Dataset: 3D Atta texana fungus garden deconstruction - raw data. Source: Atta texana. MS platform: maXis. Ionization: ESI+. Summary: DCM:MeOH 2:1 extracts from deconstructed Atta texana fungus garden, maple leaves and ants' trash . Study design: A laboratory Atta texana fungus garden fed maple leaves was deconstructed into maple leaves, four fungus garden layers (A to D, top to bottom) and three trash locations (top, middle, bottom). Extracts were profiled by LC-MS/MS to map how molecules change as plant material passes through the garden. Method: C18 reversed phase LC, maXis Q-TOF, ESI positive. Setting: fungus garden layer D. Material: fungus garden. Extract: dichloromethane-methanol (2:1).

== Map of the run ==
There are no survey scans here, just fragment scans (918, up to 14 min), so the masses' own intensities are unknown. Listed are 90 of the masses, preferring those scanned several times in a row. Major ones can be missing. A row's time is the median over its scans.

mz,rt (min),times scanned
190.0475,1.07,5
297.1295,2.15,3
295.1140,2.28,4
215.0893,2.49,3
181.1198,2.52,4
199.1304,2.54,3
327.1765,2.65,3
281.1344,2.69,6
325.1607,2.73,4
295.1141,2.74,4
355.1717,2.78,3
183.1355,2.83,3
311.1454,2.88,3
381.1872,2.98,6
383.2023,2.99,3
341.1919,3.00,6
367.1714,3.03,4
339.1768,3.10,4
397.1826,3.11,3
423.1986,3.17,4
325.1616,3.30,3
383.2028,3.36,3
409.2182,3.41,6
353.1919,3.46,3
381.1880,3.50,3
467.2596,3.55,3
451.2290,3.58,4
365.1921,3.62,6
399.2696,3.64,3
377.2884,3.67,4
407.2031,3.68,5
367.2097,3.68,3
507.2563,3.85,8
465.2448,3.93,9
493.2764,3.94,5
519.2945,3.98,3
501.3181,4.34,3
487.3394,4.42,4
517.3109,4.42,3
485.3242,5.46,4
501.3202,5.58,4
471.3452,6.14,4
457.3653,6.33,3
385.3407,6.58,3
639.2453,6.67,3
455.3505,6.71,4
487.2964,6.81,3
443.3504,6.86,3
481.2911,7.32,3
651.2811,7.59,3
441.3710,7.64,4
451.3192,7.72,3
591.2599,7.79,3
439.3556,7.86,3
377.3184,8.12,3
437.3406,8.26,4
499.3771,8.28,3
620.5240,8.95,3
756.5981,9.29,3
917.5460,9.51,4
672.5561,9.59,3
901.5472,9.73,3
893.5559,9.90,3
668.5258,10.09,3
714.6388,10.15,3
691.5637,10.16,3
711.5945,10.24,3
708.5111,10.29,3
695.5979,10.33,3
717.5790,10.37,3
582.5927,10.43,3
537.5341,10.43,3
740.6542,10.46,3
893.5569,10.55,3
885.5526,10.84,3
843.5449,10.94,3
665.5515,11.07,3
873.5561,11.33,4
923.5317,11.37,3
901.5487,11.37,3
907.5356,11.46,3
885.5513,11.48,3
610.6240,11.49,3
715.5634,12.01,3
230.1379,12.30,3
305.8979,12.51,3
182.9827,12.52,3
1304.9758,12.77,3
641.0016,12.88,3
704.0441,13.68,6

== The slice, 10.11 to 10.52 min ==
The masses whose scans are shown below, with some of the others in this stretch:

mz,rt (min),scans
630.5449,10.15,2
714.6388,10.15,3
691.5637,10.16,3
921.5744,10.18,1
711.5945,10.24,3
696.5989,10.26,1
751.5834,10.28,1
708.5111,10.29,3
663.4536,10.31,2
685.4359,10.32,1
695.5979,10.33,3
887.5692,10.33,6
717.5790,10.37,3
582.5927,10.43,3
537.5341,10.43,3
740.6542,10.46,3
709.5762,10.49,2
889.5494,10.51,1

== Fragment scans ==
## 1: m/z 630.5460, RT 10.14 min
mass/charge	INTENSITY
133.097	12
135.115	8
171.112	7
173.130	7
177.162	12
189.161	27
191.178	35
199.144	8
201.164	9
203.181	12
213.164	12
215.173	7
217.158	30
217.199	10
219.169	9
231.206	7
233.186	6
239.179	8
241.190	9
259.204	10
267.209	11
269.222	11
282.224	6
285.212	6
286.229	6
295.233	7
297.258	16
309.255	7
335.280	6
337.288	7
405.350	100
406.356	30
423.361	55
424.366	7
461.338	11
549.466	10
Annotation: Best ion formula, uncertain: C40H72NO4+. A better scan would help confirm this. Some main peaks are unassigned, so the spectrum may be mixed.

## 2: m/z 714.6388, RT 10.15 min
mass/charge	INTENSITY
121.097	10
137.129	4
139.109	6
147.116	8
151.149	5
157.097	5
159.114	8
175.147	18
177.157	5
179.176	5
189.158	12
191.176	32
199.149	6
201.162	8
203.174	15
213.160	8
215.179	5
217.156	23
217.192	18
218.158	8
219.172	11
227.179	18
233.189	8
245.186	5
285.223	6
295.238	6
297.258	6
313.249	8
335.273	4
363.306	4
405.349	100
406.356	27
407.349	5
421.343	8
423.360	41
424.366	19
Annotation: Composition C46H84NO4+; not identified further. A better scan would help confirm this. Some main peaks are unassigned, so the spectrum may be mixed.

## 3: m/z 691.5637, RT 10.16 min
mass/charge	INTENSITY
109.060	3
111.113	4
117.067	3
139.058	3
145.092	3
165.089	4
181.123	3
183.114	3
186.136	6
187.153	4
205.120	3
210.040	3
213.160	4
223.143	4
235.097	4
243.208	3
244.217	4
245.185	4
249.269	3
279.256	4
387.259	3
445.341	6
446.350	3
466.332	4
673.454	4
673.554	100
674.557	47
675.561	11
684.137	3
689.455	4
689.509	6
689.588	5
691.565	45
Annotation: Reads as inorganic or metal-containing ion.

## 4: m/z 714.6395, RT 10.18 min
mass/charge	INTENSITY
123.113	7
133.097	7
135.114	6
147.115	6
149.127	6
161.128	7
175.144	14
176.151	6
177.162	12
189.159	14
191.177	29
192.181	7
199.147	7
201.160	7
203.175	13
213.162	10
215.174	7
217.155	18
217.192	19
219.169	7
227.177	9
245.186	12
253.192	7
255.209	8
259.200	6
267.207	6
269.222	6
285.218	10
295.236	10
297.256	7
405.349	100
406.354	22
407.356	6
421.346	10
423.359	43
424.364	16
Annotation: Composition C46H84NO4+; not identified further. A better scan would help confirm this. Some main peaks are unassigned, so the spectrum may be mixed.

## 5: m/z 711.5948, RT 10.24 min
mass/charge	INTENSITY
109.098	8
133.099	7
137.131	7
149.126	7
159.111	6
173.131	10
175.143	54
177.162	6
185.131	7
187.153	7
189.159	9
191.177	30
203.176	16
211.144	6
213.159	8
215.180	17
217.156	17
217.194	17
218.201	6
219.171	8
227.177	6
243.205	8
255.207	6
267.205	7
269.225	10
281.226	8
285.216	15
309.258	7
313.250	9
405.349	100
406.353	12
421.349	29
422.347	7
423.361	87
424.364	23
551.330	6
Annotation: Best ion formula, uncertain: C46H79O5+. A better scan would help confirm this.

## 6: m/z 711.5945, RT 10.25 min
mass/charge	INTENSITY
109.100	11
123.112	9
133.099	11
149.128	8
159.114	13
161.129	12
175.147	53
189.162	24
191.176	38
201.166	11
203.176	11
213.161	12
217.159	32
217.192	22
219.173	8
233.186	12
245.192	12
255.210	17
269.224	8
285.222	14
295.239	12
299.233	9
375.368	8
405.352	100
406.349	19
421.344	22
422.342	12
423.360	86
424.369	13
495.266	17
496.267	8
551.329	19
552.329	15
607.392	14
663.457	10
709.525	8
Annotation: Best ion formula, uncertain: C46H79O5+. A better scan would help confirm this.

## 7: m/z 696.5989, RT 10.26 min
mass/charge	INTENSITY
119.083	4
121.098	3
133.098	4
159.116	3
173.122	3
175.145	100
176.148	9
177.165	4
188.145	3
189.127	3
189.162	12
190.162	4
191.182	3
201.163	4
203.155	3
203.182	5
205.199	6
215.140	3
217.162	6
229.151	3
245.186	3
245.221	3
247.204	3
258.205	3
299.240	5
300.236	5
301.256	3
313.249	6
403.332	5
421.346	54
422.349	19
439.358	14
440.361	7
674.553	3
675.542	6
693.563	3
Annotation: Composition C46H79O4+; not identified further. What was isolated is the M+1 isotope of that ion.

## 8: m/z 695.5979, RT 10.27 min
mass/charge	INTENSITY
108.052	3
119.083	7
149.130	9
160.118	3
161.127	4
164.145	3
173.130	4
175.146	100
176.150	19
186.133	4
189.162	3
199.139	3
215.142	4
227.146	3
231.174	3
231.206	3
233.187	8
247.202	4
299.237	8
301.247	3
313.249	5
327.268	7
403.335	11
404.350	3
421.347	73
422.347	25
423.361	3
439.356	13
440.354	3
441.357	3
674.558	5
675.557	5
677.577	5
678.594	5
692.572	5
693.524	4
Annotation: Best ion formula, uncertain: C46H79O4+. A better scan would help confirm this. Some main peaks are unassigned, so the spectrum may be mixed.

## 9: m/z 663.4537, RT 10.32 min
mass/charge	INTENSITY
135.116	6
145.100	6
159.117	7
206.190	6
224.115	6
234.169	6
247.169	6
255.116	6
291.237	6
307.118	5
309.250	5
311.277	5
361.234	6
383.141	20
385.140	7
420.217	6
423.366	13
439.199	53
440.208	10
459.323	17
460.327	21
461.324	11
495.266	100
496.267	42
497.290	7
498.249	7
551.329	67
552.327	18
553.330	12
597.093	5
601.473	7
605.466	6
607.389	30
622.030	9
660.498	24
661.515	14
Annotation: [M+H]+ of C42H63O4P, probably Tris(2,4-di-tert-butylphenyl)phosphate, CC(C)(C)c1ccc(OP(=O)(Oc2ccc(C(C)(C)C)cc2C(C)(C)C)Oc2ccc(C(C)(C)C)cc2C(C)(C)C)c(C(C)(C)C)c1. Likely class: Organic phosphoric acids and derivatives.
Ranked candidates for C42H63O4P [M+H]+:
- Tris(2,4-di-tert-butylphenyl)phosphate, CC(C)(C)c1ccc(OP(=O)(Oc2ccc(C(C)(C)C)cc2C(C)(C)C)Oc2ccc(C(C)(C)C)cc2C(C)(C)C)c(C(C)(C)C)c1 (0.78)
- other (0.22)
Peak formulas, by exact mass:
- 607.389: C38H56O4P+ (loss of C4H8)
- 551.329: C34H48O4P+
- 495.266: C30H40O4P+
- 383.141: C22H24O4P+
- 255.116: C20H15+
- 159.117: C12H15+
- 135.116: C10H15+

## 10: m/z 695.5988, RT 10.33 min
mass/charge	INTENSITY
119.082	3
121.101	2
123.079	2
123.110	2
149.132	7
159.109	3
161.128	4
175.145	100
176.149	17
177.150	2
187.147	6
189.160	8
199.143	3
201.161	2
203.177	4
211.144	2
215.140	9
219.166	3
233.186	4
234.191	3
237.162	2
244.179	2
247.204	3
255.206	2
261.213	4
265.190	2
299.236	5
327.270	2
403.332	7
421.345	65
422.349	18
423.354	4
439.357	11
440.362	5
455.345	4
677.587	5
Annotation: Best ion formula, uncertain: C46H79O4+. A better scan would help confirm this. Some main peaks are unassigned, so the spectrum may be mixed.

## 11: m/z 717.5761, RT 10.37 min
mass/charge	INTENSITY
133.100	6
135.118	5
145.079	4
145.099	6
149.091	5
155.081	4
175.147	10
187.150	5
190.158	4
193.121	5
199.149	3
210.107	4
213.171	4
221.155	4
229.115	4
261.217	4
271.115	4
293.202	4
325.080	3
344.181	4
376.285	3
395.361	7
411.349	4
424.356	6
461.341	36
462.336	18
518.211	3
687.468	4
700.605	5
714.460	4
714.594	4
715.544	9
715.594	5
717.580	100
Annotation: Best ion formula, uncertain: C46H78NaO4+. Another ion of the same compound would help confirm this.

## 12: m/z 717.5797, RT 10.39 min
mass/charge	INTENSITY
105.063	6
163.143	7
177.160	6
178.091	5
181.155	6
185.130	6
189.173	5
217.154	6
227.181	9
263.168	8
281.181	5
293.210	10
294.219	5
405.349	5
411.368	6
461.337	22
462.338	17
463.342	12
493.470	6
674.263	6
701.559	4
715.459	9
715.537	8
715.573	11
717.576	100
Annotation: Best ion formula, uncertain: C46H78NaO4+. Another ion of the same compound would help confirm this.

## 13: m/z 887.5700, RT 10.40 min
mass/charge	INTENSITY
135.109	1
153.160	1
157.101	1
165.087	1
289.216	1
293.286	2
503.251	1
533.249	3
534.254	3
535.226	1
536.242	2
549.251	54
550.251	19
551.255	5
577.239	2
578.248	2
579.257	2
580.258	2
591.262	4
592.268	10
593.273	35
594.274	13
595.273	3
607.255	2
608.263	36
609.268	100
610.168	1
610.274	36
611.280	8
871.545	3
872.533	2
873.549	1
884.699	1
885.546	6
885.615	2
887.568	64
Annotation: Likely formula C55H74N4O6 ([M+H]+, ion C55H75N4O6+). Likely class: Tetrapyrroles and derivatives. A better scan would help confirm this.
Peak formulas, by exact mass:
- 887.568: precursor
- 609.268: C35H37N4O6+
- 608.263: C35H36N4O6+•
- 593.273: C35H37N4O5+
- 592.268: C37H38NO6+
- 591.262: C35H35N4O5+
- 549.251: C33H33N4O4+

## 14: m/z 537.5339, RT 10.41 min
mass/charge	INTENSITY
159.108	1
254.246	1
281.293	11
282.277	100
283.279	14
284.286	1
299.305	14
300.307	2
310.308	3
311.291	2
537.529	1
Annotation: Composition C34H69N2O2+; not identified further. A better scan would help confirm this.

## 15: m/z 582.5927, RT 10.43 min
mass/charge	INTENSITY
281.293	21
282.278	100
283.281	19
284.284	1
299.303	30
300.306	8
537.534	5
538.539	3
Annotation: Likely N-[2-(hexadecanoylamino)ethyl]octadecanamide, CCCCCCCCCCCCCCCCCC(=O)NCCNC(=O)CCCCCCCCCCCCCCC or a close isomer (C36H72N2O2, [M+NH4]+).
Peak formulas, by exact mass:
- 537.534: C34H69N2O2+ (loss of C2H7N)
- 282.278: C18H36NO+

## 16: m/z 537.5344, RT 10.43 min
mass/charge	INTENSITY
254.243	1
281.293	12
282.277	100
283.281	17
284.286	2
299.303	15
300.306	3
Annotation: Composition C34H69N2O2+; not identified further. A better scan would help confirm this.

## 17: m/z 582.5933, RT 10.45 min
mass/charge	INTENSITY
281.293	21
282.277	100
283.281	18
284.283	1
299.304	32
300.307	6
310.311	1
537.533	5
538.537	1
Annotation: Best ion formula, uncertain: C36H76N3O2+.

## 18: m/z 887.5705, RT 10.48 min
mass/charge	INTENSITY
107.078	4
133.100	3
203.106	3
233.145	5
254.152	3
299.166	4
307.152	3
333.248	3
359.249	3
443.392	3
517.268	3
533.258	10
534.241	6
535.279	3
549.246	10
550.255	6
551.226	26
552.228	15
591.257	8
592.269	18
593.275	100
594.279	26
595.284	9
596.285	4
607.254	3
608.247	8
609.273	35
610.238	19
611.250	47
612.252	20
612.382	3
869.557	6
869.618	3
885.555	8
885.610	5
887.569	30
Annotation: Likely formula C55H74N4O6 ([M+H]+, ion C55H75N4O6+). Likely class: Tetrapyrroles and derivatives. A better scan would help confirm this.
Peak formulas, by exact mass:
- 887.569: precursor
- 869.557: C55H73N4O5+ (loss of H2O)
- 609.273: C35H37N4O6+
- 593.275: C35H37N4O5+
- 592.269: C37H38NO6+
- 591.257: C35H35N4O5+
- 552.228: C33H32N2O6+•
- 551.226: C32H31N4O5+
- 533.258: C35H35NO4+•

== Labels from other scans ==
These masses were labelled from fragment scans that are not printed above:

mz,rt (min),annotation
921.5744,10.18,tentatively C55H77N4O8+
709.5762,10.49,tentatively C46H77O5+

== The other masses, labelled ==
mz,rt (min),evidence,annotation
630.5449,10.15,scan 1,tentatively C40H72NO4+ (the spectrum may be mixed)
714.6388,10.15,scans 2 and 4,probably C46H84NO4+ (the spectrum may be mixed)
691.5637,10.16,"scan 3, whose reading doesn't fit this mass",no label
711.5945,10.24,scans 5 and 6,tentatively C46H79O5+
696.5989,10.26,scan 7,perhaps an isotope peak of C46H79O4+
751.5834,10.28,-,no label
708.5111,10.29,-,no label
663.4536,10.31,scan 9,"likely Tris(2,4-di-tert-butylphenyl)phosphate, C42H63O4P [M+H]+, usually a lab contaminant"
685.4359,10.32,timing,"probably [M+Na]+ of the molecule that gives 663.4536 (likely Tris(2,4-di-tert-butylphenyl)phosphate), usually a lab contaminant"
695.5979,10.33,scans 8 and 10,tentatively C46H79O4+ (the spectrum may be mixed)
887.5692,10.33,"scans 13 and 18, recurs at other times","probably C55H74N4O6 [M+H]+ (perhaps background, or a peak's tail)"
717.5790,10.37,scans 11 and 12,tentatively C46H78NaO4+
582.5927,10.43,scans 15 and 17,"likely N-[2-(hexadecanoylamino)ethyl]octadecanamide or an isomer, C36H72N2O2 [M+NH4]+, usually a lab contaminant"
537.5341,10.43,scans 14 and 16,probably C34H69N2O2+
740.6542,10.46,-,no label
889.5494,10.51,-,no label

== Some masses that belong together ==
- At 10.31 min, 2 masses probably come from one molecule, likely Tris(2,4-di-tert-butylphenyl)phosphate (C42H63O4P), usually a lab contaminant: 663.4536 [M+H]+ and 685.4359 [M+Na]+.